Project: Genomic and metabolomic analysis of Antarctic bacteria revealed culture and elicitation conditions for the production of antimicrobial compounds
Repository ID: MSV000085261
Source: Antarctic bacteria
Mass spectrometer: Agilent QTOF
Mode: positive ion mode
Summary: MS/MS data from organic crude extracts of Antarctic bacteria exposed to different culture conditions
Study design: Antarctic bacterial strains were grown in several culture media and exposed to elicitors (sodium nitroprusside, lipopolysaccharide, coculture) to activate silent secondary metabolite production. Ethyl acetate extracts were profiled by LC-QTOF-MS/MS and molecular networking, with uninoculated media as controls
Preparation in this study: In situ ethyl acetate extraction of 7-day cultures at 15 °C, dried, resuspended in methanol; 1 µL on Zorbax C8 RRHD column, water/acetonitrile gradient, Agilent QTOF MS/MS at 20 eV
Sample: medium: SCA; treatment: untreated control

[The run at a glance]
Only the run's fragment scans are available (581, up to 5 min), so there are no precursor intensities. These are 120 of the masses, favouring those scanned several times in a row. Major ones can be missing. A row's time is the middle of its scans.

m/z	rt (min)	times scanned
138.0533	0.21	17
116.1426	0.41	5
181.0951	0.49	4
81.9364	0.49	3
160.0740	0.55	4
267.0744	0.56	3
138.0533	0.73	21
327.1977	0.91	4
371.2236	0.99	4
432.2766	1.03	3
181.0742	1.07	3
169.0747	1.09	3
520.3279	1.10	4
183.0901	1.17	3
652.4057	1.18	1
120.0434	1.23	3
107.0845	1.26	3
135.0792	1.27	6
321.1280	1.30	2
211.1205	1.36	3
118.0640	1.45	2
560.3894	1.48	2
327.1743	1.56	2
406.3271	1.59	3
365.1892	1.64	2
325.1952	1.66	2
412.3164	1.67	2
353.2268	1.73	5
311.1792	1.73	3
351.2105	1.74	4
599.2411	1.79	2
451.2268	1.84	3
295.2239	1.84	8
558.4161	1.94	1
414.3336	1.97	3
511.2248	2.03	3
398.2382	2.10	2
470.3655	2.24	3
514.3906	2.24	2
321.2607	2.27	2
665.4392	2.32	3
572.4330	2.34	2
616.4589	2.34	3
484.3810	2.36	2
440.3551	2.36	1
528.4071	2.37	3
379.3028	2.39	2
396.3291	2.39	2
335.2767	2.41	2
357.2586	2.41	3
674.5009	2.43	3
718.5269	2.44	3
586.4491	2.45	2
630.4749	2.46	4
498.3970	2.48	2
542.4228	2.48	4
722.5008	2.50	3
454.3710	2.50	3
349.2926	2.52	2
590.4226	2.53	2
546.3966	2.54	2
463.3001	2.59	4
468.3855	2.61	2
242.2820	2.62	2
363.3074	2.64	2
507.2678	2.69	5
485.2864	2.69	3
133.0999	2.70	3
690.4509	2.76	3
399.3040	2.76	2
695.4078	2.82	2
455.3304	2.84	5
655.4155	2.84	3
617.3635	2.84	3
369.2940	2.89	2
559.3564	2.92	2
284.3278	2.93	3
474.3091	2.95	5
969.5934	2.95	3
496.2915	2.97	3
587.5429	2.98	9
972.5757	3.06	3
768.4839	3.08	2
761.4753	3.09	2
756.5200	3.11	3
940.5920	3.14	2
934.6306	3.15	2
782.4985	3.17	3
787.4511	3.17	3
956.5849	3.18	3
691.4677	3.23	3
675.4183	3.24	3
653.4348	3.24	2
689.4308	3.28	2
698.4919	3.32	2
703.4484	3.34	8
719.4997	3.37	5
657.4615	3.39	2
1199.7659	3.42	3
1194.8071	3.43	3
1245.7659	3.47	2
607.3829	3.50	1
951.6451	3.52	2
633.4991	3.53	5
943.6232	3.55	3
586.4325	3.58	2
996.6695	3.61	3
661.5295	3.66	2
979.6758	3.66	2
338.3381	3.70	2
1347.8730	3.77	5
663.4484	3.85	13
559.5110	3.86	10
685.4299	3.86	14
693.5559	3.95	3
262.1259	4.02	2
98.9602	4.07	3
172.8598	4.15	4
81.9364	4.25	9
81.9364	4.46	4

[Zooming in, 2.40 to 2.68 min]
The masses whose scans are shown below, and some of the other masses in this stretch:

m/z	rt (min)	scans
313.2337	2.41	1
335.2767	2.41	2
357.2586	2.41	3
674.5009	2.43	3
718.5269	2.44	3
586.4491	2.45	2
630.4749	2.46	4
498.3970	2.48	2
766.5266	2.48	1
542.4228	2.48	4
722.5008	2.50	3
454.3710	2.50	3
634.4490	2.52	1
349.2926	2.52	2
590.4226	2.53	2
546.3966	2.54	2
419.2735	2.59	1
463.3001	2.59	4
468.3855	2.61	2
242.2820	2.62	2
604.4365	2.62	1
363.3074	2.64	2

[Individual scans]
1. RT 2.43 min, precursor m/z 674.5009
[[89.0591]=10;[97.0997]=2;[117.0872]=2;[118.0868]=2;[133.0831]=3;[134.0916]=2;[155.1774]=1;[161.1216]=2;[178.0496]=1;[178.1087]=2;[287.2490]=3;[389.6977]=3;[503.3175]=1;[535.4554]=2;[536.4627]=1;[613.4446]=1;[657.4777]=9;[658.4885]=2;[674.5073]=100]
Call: Composition C33H72NO12+; not identified further. Class: Organooxygen compounds. A better scan would help confirm this.
Annotated peaks:
  89.0591 C4H9O2+
  97.0997 C7H13+
  155.1774 C11H23+
  178.0496 C9H8NO3+
  535.4554 C30H63O7+ (loss of C3H9NO5)
  613.4446 C31H65O11+ (loss of C2H7NO)
  657.4777 C33H69O12+ (loss of NH3)
  674.5073 C33H72NO12+ (precursor)

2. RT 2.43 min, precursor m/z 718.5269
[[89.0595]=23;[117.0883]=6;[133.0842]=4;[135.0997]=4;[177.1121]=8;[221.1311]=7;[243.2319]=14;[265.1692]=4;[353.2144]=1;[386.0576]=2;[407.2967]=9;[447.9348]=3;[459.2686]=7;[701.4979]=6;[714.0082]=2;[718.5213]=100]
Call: Tentative composition C35H76NO13+.
Annotated peaks:
  89.0595 C4H9O2+
  133.0842 C6H13O3+
  135.0997 C6H15O3+
  177.1121 C8H17O4+
  221.1311 C17H17+
  243.2319 C15H31O2+
  353.2144 C16H33O8+
  701.4979 C35H73O13+ (loss of NH3)
  718.5213 C35H76NO13+ (precursor)

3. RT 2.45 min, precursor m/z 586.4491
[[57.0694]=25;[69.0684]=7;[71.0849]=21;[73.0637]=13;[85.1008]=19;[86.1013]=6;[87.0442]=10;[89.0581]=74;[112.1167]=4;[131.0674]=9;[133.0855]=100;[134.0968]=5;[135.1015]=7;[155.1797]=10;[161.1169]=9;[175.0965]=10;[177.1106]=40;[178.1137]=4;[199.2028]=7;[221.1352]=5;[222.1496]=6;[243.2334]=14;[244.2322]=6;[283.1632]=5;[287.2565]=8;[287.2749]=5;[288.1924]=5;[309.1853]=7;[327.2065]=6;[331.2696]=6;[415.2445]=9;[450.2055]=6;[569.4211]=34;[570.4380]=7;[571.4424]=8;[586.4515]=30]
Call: [M+NH4]+ of C29H60O10; a weak lead is CCCCCCCCCCCOCCOCCOCCOCCOCCOCCOCCOCCOCCO or something close to it.
Annotated peaks:
  57.0694 C4H9+
  69.0684 C5H9+
  71.0849 C5H11+
  73.0637 C4H9O+
  85.1008 C6H13+
  87.0442 C4H7O2+
  89.0581 C4H9O2+
  133.0855 C6H13O3+
  135.1015 C6H15O3+
  155.1797 C11H23+
  161.1169 C8H17O3+
  175.0965 C8H15O4+
  177.1106 C8H17O4+
  222.1496 C13H20NO2+
  243.2334 C15H31O2+
  287.2565 C17H35O3+
  287.2749 C21H35+
  569.4211 C29H61O10+ (loss of NH3)
  586.4515 C29H64NO10+ (precursor)

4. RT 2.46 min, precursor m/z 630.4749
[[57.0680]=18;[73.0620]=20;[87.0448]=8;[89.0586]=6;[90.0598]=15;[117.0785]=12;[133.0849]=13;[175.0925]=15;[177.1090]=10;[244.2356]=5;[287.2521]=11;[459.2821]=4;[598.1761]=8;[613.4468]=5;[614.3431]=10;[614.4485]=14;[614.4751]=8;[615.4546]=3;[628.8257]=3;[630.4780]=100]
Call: Composition C31H68NO11+; not identified further. A better scan would help confirm this.

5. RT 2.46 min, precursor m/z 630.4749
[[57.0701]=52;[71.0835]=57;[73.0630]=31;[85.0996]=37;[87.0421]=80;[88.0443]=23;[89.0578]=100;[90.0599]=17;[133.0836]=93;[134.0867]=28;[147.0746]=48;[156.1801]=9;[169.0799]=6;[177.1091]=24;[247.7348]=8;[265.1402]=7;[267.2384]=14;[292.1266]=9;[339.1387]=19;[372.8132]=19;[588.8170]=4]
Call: Tentative composition C31H68NO11+. A better scan would help confirm this. Some main peaks are unassigned, so the spectrum may be mixed.

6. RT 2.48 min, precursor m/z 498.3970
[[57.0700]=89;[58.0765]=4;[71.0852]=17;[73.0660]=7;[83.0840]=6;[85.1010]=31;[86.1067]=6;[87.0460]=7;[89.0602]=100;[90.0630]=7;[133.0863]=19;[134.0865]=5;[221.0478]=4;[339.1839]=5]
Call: [M+NH4]+ of C25H52O8; a weak lead is CCCCCCCCCCCOCCOCCOCCOCCOCCOCCOCCO or something close to it. Class: Organooxygen compounds.
Annotated peaks:
  57.0700 C4H9+
  71.0852 C5H11+
  73.0660 C4H9O+
  83.0840 C6H11+
  85.1010 C6H13+
  89.0602 C4H9O2+
  133.0863 C6H13O3+

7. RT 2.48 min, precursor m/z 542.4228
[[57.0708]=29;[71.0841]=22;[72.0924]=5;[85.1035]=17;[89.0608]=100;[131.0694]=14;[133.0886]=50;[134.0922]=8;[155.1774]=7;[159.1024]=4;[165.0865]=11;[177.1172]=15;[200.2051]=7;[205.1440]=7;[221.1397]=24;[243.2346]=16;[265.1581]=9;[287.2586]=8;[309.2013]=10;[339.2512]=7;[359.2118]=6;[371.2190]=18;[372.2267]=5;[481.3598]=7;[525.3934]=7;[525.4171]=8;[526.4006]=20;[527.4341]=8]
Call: Tentative composition C27H60NO9+. Class: Organooxygen compounds.
Annotated peaks:
  57.0708 C4H9+
  71.0841 C5H11+
  89.0608 C4H9O2+
  131.0694 C6H11O3+
  155.1774 C11H23+
  159.1024 C8H15O3+
  205.1440 C10H21O4+
  287.2586 C17H35O3+
  525.3934 C27H57O9+ (loss of NH3)

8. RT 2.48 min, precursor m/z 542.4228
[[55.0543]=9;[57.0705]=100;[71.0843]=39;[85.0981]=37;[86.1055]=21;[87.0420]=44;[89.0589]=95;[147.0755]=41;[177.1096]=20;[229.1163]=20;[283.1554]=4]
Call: [M+NH4]+ of C27H56O9; a weak lead is CCCCCCCCCCCOCCOCCOCCOCCOCCOCCOCCOCCO or something close to it.
Annotated peaks:
  55.0543 C4H7+
  57.0705 C4H9+
  71.0843 C5H11+
  89.0589 C4H9O2+

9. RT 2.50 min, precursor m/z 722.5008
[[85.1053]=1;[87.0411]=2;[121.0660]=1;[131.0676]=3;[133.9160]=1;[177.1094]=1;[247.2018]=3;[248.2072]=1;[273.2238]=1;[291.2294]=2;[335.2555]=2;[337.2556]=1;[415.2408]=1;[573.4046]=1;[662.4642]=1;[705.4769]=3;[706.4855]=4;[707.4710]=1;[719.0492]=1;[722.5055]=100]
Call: [M+NH4]+ of C37H68O12; a weak lead is CCCCCCCCCc1ccc(OCCOCCOCCOCCOCCOCCOCCOCCOCCOCCOCCO)cc1 or something close to it. A better scan would help confirm this.
Annotated peaks:
  121.0660 C8H9O+
  291.2294 C19H31O2+
  335.2555 C21H35O3+
  337.2556 C17H37O6+
  705.4769 C37H69O12+ (loss of NH3)
  722.5055 C37H72NO12+ (precursor)
Structure candidates for C37H68O12 [M+NH4]+, most likely first:
  CCCCCCCCCc1ccc(OCCOCCOCCOCCOCCOCCOCCOCCOCCOCCOCCO)cc1, p=0.30
  none of these, p=0.70

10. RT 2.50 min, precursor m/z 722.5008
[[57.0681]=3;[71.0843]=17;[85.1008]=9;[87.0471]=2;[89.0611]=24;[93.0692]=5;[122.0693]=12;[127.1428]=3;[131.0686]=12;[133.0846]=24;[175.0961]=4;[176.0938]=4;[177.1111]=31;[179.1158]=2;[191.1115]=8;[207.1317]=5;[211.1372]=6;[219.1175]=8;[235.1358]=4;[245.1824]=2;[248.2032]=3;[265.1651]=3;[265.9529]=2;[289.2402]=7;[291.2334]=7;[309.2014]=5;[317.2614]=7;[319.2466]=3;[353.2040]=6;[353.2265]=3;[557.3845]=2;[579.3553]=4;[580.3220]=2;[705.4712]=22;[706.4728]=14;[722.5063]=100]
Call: Tentative composition C37H72NO12+.
Annotated peaks:
  57.0681 C4H9+
  71.0843 C5H11+
  85.1008 C6H13+
  93.0692 C7H9+
  131.0686 C6H11O3+
  133.0846 C6H13O3+
  175.0961 C8H15O4+
  177.1111 C8H17O4+
  219.1175 C17H15+
  265.1651 C12H25O6+
  291.2334 C19H31O2+
  319.2466 C17H35O5+
  353.2265 C27H29+
  557.3845 C27H57O11+ (loss of C10H15NO)
  705.4712 C37H69O12+ (loss of NH3)
  706.4728 C36H68NO12+ (loss of CH4)
  722.5063 C37H72NO12+ (precursor)

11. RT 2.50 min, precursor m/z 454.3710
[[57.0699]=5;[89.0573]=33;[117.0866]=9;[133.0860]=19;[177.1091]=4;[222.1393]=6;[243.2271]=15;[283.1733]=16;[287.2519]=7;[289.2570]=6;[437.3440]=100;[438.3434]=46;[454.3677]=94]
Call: Composition C23H52NO7+; not identified further. Class: Organooxygen compounds. A better scan would help confirm this.
Annotated peaks:
  57.0699 C4H9+
  133.0860 C6H13O3+
  283.1733 C12H27O7+ (loss of C11H25N)
  437.3440 C23H49O7+ (loss of NH3)
  438.3434 C22H48NO7+ (loss of CH4)
  454.3677 C23H52NO7+ (precursor)

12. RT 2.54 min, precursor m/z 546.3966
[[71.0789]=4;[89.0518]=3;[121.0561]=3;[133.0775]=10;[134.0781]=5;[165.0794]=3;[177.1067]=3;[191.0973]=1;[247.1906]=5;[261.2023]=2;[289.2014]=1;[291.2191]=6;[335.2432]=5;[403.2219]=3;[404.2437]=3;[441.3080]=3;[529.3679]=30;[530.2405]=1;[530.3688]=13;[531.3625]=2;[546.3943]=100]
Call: Composition C29H56NO8+; not identified further. A better scan would help confirm this.
Annotated peaks:
  247.1906 C13H27O4+
  289.2014 C15H29O5+
  335.2432 C17H35O6+
  529.3679 C29H53O8+ (loss of NH3)
  546.3943 C29H56NO8+ (precursor)

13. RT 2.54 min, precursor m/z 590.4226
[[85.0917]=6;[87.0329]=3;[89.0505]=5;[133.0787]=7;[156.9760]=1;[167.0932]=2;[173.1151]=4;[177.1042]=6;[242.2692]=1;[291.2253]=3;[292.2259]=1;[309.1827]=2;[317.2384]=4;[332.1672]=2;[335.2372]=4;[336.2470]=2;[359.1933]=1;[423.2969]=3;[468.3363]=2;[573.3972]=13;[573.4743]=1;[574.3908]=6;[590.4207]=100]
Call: Composition C31H60NO9+; not identified further. A better scan would help confirm this.

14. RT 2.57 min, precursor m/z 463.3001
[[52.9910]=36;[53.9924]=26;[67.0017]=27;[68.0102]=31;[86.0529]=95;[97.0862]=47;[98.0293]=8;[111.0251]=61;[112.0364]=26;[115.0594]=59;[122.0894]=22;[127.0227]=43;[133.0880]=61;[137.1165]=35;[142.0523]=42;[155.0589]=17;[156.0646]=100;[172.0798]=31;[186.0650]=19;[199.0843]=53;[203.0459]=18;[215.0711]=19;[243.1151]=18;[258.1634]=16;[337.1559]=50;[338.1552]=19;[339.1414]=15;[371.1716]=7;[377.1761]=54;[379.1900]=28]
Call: Tentative composition C25H44NaO6+. A better scan would help confirm this.

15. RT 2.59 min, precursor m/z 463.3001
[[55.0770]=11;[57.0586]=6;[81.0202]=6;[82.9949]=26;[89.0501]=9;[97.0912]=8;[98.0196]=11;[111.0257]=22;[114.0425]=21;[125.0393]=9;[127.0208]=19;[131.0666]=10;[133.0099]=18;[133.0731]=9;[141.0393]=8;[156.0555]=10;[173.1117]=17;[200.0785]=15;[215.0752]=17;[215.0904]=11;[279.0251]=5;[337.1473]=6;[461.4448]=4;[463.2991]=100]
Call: Tentative composition C25H44NaO6+. A better scan would help confirm this.

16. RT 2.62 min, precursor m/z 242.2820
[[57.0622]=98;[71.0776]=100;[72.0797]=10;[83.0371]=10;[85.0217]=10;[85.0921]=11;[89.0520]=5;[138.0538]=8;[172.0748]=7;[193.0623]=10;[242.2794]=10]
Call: Composition C16H36N+; not identified further. A better scan would help confirm this. Some main peaks are unassigned, so the spectrum may be mixed.

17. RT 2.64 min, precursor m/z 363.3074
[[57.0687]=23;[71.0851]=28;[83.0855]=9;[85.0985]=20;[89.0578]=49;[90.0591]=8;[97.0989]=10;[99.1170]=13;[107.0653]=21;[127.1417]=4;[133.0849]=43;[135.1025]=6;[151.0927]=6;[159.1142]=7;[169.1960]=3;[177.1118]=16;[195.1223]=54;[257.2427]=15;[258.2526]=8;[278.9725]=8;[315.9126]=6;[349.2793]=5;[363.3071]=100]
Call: C20H42O5, [M+H]+: 3,6,9,12-Tetraoxatetracosan-1-ol or an isomer (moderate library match). CCCCCCCCCCCCOCCOCCOCCOCCO Branching and double-bond position are not determined by this spectrum.
Annotated peaks:
  57.0687 C4H9+
  71.0851 C5H11+
  83.0855 C6H11+
  99.1170 C7H15+
  169.1960 C12H25+ (loss of C8H18O5)
  195.1223 C8H19O5+ (loss of C12H24)
  363.3071 C20H43O5+ (precursor)

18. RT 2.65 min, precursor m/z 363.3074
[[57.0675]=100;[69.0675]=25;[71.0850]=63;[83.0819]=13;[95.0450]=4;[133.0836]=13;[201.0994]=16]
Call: Tentative composition C20H43O5+. Some main peaks are unassigned, so the spectrum may be mixed.

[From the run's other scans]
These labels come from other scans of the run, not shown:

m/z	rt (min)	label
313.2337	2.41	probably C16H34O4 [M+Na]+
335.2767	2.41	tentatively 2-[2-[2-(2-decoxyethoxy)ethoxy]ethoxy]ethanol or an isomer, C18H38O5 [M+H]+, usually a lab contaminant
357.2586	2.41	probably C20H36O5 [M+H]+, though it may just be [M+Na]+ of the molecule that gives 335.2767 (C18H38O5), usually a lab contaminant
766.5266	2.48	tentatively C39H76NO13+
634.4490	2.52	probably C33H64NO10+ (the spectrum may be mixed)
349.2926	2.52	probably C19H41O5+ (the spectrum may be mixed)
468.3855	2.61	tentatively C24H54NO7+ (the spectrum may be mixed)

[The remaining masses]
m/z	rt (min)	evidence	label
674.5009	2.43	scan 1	probably C33H72NO12+, in a PEG-type series, so probably a contaminant
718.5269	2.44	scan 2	tentatively C35H76NO13+, in a PEG-type series, so probably a contaminant
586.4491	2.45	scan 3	tentatively CCCCCCCCCCCOCCOCCOCCOCCOCCOCCOCCOCCOCCO or an isomer, C29H60O10 [M+NH4]+, usually a lab contaminant
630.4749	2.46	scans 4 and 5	probably C31H68NO11+, in a PEG-type series, so probably a contaminant
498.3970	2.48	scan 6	tentatively CCCCCCCCCCCOCCOCCOCCOCCOCCOCCOCCO or an isomer, C25H52O8 [M+NH4]+, usually a lab contaminant
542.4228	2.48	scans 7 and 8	tentatively CCCCCCCCCCCOCCOCCOCCOCCOCCOCCOCCOCCO or an isomer, C27H56O9 [M+NH4]+, usually a lab contaminant
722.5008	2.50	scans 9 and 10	tentatively CCCCCCCCCc1ccc(OCCOCCOCCOCCOCCOCCOCCOCCOCCOCCOCCO)cc1 or an isomer, C37H68O12 [M+NH4]+, usually a lab contaminant
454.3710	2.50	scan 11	probably C23H52NO7+, in a PEG-type series, so probably a contaminant
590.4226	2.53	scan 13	probably C31H60NO9+
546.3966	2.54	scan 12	probably C29H56NO8+
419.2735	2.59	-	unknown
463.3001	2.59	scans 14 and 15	tentatively C25H44NaO6+
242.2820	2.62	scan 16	probably C16H36N+ (the spectrum may be mixed)
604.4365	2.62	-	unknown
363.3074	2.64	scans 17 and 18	tentatively 3,6,9,12-Tetraoxatetracosan-1-ol or an isomer, C20H42O5 [M+H]+, usually a lab contaminant